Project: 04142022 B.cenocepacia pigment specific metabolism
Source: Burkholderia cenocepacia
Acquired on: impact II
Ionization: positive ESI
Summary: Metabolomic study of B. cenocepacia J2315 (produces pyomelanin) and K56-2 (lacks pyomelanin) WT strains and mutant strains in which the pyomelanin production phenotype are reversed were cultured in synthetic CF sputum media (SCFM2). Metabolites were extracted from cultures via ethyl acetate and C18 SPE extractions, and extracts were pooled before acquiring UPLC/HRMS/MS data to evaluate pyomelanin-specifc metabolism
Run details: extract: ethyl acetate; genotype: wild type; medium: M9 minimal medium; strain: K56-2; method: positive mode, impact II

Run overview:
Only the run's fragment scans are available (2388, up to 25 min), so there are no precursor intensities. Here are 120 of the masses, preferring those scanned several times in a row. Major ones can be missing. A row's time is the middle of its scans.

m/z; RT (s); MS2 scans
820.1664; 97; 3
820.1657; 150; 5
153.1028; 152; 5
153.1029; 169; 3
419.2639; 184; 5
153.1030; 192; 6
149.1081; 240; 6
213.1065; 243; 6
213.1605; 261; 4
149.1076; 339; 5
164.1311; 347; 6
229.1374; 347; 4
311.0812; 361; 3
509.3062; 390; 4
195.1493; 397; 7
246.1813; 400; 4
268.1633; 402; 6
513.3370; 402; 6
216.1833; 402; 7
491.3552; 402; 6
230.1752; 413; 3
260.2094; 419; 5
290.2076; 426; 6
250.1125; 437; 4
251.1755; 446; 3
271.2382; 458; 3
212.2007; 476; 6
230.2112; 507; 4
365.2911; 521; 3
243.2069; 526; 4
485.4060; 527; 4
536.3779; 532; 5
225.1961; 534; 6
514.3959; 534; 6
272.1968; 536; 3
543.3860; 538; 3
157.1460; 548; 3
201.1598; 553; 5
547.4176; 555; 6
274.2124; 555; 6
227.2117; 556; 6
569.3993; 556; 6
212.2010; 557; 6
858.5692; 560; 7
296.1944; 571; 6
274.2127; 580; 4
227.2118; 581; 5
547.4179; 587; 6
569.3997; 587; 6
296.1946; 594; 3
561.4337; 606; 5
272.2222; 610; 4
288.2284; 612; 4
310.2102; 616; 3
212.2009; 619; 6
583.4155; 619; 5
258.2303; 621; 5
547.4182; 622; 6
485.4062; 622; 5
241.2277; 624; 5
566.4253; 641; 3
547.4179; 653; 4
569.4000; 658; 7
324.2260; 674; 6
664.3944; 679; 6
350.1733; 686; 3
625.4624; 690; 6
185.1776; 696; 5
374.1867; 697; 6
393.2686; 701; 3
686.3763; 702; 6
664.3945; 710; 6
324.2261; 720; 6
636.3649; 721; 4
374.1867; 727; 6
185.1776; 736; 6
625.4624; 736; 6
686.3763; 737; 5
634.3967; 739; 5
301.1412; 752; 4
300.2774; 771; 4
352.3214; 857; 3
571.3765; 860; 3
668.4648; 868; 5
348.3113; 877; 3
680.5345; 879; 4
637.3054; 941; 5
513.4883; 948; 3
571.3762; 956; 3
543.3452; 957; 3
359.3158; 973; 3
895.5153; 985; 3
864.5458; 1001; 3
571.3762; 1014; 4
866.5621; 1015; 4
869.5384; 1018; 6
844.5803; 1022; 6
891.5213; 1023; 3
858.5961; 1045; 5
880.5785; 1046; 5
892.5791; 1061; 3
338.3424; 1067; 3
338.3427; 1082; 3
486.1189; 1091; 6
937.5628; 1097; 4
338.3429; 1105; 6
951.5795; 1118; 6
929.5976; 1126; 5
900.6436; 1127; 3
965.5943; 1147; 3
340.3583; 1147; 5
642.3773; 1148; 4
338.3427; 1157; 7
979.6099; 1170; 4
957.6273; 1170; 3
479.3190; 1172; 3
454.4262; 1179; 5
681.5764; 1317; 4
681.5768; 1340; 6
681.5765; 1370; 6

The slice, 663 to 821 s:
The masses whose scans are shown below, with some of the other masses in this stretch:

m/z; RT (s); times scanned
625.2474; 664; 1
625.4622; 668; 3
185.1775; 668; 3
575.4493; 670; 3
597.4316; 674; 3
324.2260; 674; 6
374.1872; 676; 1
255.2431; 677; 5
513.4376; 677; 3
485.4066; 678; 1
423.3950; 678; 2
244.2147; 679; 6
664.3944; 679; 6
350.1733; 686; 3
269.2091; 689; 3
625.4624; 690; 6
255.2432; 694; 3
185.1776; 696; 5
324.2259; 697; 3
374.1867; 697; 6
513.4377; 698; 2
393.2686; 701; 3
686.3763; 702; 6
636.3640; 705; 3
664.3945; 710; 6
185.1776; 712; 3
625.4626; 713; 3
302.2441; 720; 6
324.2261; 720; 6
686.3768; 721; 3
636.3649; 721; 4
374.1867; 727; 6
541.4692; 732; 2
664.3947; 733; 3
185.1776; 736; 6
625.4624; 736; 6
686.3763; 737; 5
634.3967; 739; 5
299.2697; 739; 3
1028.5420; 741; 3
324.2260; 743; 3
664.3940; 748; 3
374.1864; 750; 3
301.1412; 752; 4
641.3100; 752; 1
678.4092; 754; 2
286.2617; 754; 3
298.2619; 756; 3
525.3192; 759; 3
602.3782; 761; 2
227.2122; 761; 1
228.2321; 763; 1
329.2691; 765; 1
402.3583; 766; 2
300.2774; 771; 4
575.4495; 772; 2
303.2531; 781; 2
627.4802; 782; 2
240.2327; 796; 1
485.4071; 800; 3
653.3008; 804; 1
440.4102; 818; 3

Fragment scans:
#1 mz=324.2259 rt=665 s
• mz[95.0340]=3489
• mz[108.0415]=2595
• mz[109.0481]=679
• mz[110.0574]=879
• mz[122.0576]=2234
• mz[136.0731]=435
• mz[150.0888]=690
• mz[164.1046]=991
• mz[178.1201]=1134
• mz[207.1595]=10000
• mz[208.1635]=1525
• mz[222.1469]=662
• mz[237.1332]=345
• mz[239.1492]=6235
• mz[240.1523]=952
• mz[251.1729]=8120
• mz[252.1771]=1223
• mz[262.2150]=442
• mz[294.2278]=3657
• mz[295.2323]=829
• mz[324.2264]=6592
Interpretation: Likely formula C15H31N3O3 ([M+Na]+, ion C15H31N3NaO3+). This ion alone may not settle the call.
Peak assignments: 324.2264: C15H31N3NaO3+ precursor; 251.1729: C12H24N2NaO2+ (C3H7NO lost); 222.1469: C11H21NNaO2+; 178.1201: C9H17NNaO+; 164.1046: C8H15NNaO+; 150.0888: C7H13NNaO+; 136.0731: C6H11NNaO+; 122.0576: C5H9NNaO+; 110.0574: C4H9NNaO+; 108.0415: C4H7NNaO+

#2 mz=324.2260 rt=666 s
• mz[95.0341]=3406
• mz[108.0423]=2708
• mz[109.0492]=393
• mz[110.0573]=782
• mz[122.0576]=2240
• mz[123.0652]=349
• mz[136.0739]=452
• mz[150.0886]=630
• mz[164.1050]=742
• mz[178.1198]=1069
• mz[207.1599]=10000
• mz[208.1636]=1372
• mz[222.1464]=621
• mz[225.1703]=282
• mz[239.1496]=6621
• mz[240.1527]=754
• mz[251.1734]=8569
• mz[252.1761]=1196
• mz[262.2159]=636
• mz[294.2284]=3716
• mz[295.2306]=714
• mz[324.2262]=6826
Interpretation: Likely formula C15H31N3O3 ([M+Na]+, ion C15H31N3NaO3+). This ion alone may not settle the call.
Peak assignments: 324.2262: C15H31N3NaO3+ precursor; 251.1734: C12H24N2NaO2+ (C3H7NO lost); 222.1464: C11H21NNaO2+; 178.1198: C9H17NNaO+; 164.1050: C8H15NNaO+; 150.0886: C7H13NNaO+; 136.0739: C6H11NNaO+; 122.0576: C5H9NNaO+; 110.0573: C4H9NNaO+; 108.0423: C4H7NNaO+

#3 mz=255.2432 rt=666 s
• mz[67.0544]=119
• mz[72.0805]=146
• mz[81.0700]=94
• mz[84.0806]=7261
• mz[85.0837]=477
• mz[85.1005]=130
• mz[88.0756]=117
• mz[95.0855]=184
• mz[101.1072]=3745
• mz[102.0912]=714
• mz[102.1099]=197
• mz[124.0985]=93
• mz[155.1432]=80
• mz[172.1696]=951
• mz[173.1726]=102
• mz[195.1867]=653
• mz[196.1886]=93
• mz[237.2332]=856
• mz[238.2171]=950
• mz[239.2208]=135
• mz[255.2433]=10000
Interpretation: Level 3: related to the [M+H]+ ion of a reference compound, CCCCCCCCCC(=O)NCCCCCN, with -H2 (-2.0157 Da). Formula C15H30N2O, [M+H]+. Probably two fewer hydrogens (one more ring or double bond); the site is not known. The formula is firmer than the structure.
Peak assignments: 255.2433: C15H31N2O+ precursor; 238.2171: C15H28NO+ (NH3 lost); 172.1696: C10H22NO+ (C5H9N lost); 155.1432: C10H19O+; 101.1072: C5H13N2+; 95.0855: C7H11+; 85.1005: C6H13+; 84.0806: C5H10N+; 81.0700: C6H9+; 67.0544: C5H7+

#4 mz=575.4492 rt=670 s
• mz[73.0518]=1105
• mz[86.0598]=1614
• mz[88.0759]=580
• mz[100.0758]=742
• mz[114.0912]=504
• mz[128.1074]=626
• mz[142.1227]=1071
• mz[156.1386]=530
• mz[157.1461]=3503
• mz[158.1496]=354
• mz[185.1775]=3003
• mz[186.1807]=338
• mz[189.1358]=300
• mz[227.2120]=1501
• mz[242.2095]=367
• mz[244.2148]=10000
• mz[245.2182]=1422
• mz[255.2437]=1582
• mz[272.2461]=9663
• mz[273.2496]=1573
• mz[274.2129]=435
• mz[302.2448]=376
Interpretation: Low-mass fragments fit 156.1386 C9H18NO+, 128.1074 C7H14NO+, 88.0759 C4H10NO+, 86.0598 C4H8NO+.

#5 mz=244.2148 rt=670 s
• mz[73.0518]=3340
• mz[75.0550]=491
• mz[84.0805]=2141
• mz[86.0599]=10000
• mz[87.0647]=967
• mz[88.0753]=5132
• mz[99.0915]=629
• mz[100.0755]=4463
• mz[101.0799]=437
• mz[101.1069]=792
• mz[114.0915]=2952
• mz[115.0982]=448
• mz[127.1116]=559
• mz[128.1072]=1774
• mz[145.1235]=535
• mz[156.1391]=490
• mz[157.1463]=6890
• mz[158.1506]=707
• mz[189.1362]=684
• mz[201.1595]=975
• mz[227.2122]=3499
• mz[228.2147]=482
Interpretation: Low-mass fragments fit 99.0915 C5H11N2+.

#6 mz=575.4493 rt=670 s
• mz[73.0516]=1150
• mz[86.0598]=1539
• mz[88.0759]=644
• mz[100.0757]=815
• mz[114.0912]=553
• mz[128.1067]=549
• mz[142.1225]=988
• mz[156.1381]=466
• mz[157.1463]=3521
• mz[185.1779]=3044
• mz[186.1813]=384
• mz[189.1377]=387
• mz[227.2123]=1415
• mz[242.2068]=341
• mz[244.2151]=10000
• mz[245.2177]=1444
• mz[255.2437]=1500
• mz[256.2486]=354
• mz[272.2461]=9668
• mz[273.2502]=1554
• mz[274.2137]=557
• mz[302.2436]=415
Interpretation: Low-mass fragments fit 88.0759 C4H10NO+, 86.0598 C4H8NO+.

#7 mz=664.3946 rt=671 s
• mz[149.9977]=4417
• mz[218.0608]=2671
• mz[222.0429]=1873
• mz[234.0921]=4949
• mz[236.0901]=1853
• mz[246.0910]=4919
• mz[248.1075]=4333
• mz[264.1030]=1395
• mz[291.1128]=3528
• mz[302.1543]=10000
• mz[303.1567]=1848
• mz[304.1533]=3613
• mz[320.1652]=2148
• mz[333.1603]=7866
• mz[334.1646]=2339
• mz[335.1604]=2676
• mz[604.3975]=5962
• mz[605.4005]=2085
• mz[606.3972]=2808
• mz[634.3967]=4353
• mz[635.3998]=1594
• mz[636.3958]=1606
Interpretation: Precursor loses CO to 636.3958.

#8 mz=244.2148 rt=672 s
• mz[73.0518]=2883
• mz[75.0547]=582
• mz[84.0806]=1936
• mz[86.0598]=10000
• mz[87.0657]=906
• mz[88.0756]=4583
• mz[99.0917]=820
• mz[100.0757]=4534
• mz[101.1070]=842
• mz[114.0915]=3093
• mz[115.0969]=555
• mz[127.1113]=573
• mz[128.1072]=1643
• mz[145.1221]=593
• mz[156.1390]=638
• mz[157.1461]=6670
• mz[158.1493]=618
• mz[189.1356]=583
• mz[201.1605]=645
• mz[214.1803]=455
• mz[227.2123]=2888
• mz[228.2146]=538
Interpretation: Low-mass fragments fit 101.1070 C5H13N2+, 99.0917 C5H11N2+.

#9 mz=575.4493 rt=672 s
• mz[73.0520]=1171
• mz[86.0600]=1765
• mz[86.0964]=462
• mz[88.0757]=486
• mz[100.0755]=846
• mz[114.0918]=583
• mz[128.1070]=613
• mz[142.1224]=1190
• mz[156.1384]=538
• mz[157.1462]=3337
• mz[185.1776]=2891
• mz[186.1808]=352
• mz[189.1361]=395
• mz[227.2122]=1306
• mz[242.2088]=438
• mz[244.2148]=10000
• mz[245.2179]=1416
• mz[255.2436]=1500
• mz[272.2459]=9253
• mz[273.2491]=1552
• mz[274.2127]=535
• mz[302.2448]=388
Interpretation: Low-mass fragments fit 114.0918 C6H12NO+, 86.0600 C4H8NO+.

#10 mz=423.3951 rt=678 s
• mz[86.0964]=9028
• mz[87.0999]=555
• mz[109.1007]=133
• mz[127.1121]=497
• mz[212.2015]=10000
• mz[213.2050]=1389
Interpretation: The ion at 212.2015 would be the monomer if this is a proton-bound dimer. Candidate ion formulas, none certain: C26H51N2O2+ 0.84. If C26H51N2O2+: fragments: 212.2015 C13H26NO+, 127.1121 C8H15O+, 86.0964 C5H12N+.

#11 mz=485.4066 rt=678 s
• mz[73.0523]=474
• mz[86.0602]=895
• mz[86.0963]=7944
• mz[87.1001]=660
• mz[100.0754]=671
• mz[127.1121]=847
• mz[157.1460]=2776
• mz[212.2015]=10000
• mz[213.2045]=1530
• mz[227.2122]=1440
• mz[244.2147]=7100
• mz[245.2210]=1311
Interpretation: Candidate ion formulas, none certain: C26H53N4O4+ 0.08. Low-mass fragments fit 127.1121 C8H15O+, 86.0963 C5H12N+, 86.0602 C4H8NO+. Possible markers: 86.0963 (leucine or isoleucine immonium).

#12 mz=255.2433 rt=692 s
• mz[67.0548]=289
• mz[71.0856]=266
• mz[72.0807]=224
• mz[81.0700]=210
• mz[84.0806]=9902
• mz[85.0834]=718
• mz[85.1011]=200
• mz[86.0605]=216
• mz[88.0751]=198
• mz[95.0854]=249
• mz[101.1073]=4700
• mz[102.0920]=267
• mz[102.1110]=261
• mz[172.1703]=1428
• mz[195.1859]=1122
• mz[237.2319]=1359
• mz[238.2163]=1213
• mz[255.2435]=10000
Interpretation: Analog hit: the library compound | CCCCCCCCCC(=O)NCCCCCN | [M+H]+ | delta -2.0157 | -H2. Formula C15H30N2O, [M+H]+. Reads as two fewer hydrogens (one more ring or double bond). The formula is firmer than the structure.
Peak assignments: 255.2435: C15H31N2O+ precursor; 238.2163: C15H28NO+ (NH3 lost); 172.1703: C10H22NO+ (C5H9N lost); 101.1073: C5H13N2+; 95.0854: C7H11+; 85.1011: C6H13+; 84.0806: C5H10N+; 81.0700: C6H9+; 71.0856: C5H11+; 67.0548: C5H7+

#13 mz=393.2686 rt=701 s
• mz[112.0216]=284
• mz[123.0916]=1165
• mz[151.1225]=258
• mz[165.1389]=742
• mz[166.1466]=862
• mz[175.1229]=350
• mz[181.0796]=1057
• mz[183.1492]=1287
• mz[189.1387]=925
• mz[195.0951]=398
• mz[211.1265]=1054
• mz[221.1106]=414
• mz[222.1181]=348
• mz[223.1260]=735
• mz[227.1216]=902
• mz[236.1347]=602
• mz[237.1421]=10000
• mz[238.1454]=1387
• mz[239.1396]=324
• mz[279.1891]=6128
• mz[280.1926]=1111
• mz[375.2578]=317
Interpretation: Candidate ion formulas, none certain: C21H37N4OS+ 0.09. Low-mass fragments fit 165.1389 C10H17N2+, 123.0916 C7H11N2+.

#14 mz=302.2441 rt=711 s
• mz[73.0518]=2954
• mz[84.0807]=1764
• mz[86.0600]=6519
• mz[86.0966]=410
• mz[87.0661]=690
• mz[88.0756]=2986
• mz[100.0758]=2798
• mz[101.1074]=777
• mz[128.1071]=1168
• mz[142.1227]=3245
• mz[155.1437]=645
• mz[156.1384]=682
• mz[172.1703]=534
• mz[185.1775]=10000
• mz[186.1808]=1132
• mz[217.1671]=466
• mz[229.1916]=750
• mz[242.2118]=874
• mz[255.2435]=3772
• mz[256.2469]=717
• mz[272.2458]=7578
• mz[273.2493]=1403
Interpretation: Level 3: related to the [M+H]+ ion of Fragin, CCCCCCCC(=O)NCC(C(C)C)[N+]([O-])=NO, with +C2H4 (+28.0313 Da). Formula C15H31N3O3, [M+H]+. Suggests C2H4 more (chain two carbons longer, or two methyls).
Peak assignments: 242.2118: C14H28NO2+ (CH4N2O lost); 229.1916: C12H25N2O2+ (C3H7NO lost); 172.1703: C10H22NO+; 156.1384: C9H18NO+; 155.1437: C10H19O+; 142.1227: C8H16NO+; 128.1071: C7H14NO+; 101.1074: C5H13N2+; 100.0758: C5H10NO+; 88.0756: C4H10NO+; 86.0966: C5H12N+; 86.0600: C4H8NO+; 84.0807: C5H10N+

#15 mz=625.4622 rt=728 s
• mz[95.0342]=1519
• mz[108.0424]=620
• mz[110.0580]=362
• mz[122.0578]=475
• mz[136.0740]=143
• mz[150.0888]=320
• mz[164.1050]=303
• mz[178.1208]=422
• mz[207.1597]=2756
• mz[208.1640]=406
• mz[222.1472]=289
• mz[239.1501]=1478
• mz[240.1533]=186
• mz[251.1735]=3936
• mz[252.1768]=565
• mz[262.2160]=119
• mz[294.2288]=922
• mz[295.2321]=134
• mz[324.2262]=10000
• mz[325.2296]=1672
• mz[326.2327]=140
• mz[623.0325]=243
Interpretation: Tentative composition C30H62N6NaO6+.
Peak assignments: 251.1735: C12H24N2NaO2+; 178.1208: C9H17NNaO+; 122.0578: C5H9NNaO+; 108.0424: C4H7NNaO+

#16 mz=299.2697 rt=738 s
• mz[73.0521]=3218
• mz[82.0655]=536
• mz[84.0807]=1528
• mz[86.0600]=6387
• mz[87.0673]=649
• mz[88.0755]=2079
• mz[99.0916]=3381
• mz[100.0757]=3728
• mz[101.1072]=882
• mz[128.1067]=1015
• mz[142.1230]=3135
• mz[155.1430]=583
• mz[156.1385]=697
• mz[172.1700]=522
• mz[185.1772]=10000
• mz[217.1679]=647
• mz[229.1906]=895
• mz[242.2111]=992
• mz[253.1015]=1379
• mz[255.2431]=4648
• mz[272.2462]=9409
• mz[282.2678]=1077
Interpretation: Tentative composition C17H35N2O2+.
Peak assignments: 255.2431: C15H31N2O+ (C2H4O lost); 242.2111: C14H28NO2+ (C3H7N lost); 229.1906: C12H25N2O2+ (C5H10 lost); 172.1700: C10H22NO+; 156.1385: C9H18NO+; 155.1430: C10H19O+; 142.1230: C8H16NO+; 128.1067: C7H14NO+; 101.1072: C5H13N2+; 100.0757: C5H10NO+; 99.0916: C5H11N2+; 88.0755: C4H10NO+; 86.0600: C4H8NO+; 84.0807: C5H10N+; 82.0655: C5H8N+

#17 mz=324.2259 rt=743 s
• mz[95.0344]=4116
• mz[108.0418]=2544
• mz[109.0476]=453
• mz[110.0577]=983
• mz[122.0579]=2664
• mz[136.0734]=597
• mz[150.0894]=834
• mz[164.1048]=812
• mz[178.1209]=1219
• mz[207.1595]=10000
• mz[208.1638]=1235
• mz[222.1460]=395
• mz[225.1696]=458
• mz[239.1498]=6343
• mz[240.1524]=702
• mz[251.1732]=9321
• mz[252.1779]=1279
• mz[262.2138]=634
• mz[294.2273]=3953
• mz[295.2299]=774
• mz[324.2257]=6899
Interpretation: Likely formula C15H31N3O3 ([M+Na]+, ion C15H31N3NaO3+). This ion alone may not settle the call.
Peak assignments: 324.2257: C15H31N3NaO3+ precursor; 251.1732: C12H24N2NaO2+ (C3H7NO lost); 178.1209: C9H17NNaO+; 164.1048: C8H15NNaO+; 150.0894: C7H13NNaO+; 136.0734: C6H11NNaO+; 122.0579: C5H9NNaO+; 110.0577: C4H9NNaO+; 108.0418: C4H7NNaO+

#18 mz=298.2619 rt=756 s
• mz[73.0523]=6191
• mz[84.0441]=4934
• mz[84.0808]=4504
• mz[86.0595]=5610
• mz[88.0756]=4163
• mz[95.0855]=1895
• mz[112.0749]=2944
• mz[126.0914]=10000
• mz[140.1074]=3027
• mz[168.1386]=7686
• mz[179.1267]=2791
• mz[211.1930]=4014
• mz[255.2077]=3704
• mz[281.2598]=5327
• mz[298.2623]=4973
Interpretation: Low-mass fragments fit 95.0855 C7H11+, 88.0756 C4H10NO+, 86.0595 C4H8NO+, 84.0808 C5H10N+, 84.0441 C4H6NO+. Possible markers: 84.0808 (lysine or pipecolate immonium), 84.0441 (glutamate or glutamine fragment).

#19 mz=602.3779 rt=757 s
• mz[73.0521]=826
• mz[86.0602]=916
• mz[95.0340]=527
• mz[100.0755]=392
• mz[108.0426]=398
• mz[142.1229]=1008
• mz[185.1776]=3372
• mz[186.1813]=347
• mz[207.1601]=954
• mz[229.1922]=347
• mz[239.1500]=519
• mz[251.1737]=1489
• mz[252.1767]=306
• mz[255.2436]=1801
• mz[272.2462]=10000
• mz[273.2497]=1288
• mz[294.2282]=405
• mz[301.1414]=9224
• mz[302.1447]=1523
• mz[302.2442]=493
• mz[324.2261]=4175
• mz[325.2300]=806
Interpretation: Low-mass fragments fit 142.1229 C8H16NO+, 86.0602 C4H8NO+.

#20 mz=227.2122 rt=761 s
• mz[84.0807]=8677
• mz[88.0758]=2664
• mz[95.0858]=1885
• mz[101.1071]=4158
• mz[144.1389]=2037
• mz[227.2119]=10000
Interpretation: Likely formula C13H26N2O ([M+H]+, ion C13H27N2O+).
Peak assignments: 227.2119: C13H27N2O+ precursor; 144.1389: C8H18NO+ (C5H9N lost); 101.1071: C5H13N2+; 95.0858: C7H11+; 88.0758: C4H10NO+; 84.0807: C5H10N+

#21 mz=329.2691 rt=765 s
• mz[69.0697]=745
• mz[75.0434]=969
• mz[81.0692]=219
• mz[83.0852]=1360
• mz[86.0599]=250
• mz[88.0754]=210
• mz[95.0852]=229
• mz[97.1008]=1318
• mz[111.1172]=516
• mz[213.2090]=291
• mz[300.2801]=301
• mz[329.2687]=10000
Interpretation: Composition C19H37O4+; not identified further.
Peak assignments: 329.2687: C19H37O4+ precursor; 111.1172: C8H15+; 97.1008: C7H13+; 95.0852: C7H11+; 83.0852: C6H11+; 81.0692: C6H9+; 75.0434: C3H7O2+; 69.0697: C5H9+

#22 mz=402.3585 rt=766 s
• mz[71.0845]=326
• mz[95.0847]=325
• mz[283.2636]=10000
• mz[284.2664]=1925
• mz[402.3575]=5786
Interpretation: Likely 2-hexadecanoyloxyethyl-bis(2-hydroxyethyl)-methylazanium, CCCCCCCCCCCCCCCC(=O)OCC[N+](C)(CCO)CCO or a close isomer (C23H48NO4, [M]+).
Peak assignments: 402.3575: C23H48NO4+ precursor; 283.2636: C18H35O2+

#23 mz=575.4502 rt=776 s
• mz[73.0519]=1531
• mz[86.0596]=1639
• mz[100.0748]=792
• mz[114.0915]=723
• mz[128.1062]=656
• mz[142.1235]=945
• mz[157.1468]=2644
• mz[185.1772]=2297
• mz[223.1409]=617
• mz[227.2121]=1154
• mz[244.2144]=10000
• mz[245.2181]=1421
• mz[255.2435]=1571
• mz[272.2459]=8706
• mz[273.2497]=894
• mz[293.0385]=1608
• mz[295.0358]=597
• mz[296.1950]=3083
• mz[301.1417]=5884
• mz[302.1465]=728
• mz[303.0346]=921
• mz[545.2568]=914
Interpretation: Low-mass fragments fit 142.1235 C8H16NO+, 114.0915 C6H12NO+, 86.0596 C4H8NO+.

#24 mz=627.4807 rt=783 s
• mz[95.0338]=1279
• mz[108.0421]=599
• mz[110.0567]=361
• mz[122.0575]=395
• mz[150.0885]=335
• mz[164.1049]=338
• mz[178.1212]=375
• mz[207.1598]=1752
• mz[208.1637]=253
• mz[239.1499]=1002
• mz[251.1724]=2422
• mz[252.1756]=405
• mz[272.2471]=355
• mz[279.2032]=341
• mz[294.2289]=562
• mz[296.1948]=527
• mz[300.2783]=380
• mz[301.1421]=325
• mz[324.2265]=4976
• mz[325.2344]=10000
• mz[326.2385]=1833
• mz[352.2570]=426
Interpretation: Composition C34H68NaO8+; not identified further.
Peak assignments: 325.2344: C17H34NaO4+; 239.1499: C10H23O6+; 207.1598: C10H23O4+; 95.0338: C2H7O4+

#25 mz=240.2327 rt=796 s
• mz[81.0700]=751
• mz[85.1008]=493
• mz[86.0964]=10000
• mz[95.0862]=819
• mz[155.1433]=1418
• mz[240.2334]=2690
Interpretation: Likely formula C15H29NO ([M+H]+, ion C15H30NO+).
Peak assignments: 240.2334: C15H30NO+ precursor; 155.1433: C10H19O+ (C5H11N lost); 95.0862: C7H11+; 86.0964: C5H12N+; 85.1008: C6H13+; 81.0700: C6H9+

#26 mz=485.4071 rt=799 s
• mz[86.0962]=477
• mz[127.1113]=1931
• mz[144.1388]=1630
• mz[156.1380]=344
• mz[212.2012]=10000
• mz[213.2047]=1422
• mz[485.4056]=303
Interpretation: Candidate ion formulas, none certain: C26H53N4O4+ 0.13. Low-mass fragments fit 144.1388 C8H18NO+.

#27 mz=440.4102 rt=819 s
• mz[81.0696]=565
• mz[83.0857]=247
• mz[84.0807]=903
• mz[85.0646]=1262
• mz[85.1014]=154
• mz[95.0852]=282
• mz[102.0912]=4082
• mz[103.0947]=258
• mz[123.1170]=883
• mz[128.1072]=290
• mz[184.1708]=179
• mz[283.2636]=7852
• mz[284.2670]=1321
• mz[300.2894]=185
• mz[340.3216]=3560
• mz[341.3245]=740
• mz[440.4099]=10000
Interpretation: Likely formula C27H53NO3 ([M+H]+, ion C27H54NO3+).
Peak assignments: 440.4099: C27H54NO3+ precursor; 340.3216: C21H42NO2+; 283.2636: C18H35O2+; 123.1170: C9H15+; 102.0912: C5H12NO+; 85.0646: C5H9O+; 84.0807: C5H10N+; 81.0696: C6H9+
Chance of each structure for C27H53NO3 [M+H]+: CCCCCCCCCCCCCCCC(=O)OCCN1C(C)(C)CC(O)CC1(C)C (in silico) (20%); something else (80%)

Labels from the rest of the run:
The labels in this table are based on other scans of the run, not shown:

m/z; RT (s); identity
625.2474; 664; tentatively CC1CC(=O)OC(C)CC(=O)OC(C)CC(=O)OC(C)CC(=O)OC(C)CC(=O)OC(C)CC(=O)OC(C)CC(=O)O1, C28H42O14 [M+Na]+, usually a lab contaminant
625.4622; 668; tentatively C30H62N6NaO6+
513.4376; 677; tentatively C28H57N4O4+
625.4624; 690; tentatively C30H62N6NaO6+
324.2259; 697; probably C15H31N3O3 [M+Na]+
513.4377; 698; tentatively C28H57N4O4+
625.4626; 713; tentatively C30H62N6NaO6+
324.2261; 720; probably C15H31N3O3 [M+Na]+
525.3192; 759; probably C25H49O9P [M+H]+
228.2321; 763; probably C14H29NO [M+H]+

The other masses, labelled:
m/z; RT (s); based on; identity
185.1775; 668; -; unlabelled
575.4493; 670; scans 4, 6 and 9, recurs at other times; unlabelled (perhaps background, or a peak's tail)
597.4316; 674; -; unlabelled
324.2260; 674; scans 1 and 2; probably C15H31N3O3 [M+Na]+
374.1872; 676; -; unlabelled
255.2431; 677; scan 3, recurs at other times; probably C15H30N2O [M+H]+ (perhaps background, or a peak's tail)
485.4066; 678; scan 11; unlabelled
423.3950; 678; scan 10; unlabelled
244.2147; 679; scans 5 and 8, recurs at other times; unlabelled (perhaps background, or a peak's tail)
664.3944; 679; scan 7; unlabelled
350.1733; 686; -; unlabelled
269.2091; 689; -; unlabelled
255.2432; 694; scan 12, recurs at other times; probably C15H30N2O [M+H]+ (perhaps background, or a peak's tail)
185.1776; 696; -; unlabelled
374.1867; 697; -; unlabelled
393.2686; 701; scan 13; unlabelled
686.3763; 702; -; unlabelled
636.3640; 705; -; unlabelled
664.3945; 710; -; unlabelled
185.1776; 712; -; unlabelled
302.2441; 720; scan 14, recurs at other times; probably C15H31N3O3 [M+H]+ (perhaps background, or a peak's tail)
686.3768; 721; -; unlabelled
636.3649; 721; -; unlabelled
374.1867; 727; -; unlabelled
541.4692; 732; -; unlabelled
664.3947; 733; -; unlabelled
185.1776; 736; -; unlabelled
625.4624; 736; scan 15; tentatively C30H62N6NaO6+
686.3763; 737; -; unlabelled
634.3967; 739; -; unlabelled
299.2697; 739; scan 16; tentatively C17H35N2O2+
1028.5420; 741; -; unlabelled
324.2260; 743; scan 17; probably C15H31N3O3 [M+Na]+
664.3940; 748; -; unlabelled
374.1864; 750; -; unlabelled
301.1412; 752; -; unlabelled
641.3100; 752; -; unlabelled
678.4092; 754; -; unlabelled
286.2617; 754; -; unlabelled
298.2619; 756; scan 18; unlabelled
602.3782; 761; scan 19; unlabelled
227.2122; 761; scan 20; probably C13H26N2O [M+H]+
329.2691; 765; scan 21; C19H37O4+
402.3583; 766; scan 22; likely 2-hexadecanoyloxyethyl-bis(2-hydroxyethyl)-methylazanium or an isomer, C23H48NO4 [M]+, usually a lab contaminant
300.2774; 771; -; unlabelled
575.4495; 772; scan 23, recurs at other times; unlabelled (perhaps background, or a peak's tail)
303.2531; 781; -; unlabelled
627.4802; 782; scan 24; C34H68NaO8+
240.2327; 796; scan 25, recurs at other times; probably C15H29NO [M+H]+ (perhaps background, or a peak's tail)
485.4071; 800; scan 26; unlabelled
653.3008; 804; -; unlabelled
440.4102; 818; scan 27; probably C27H53NO3 [M+H]+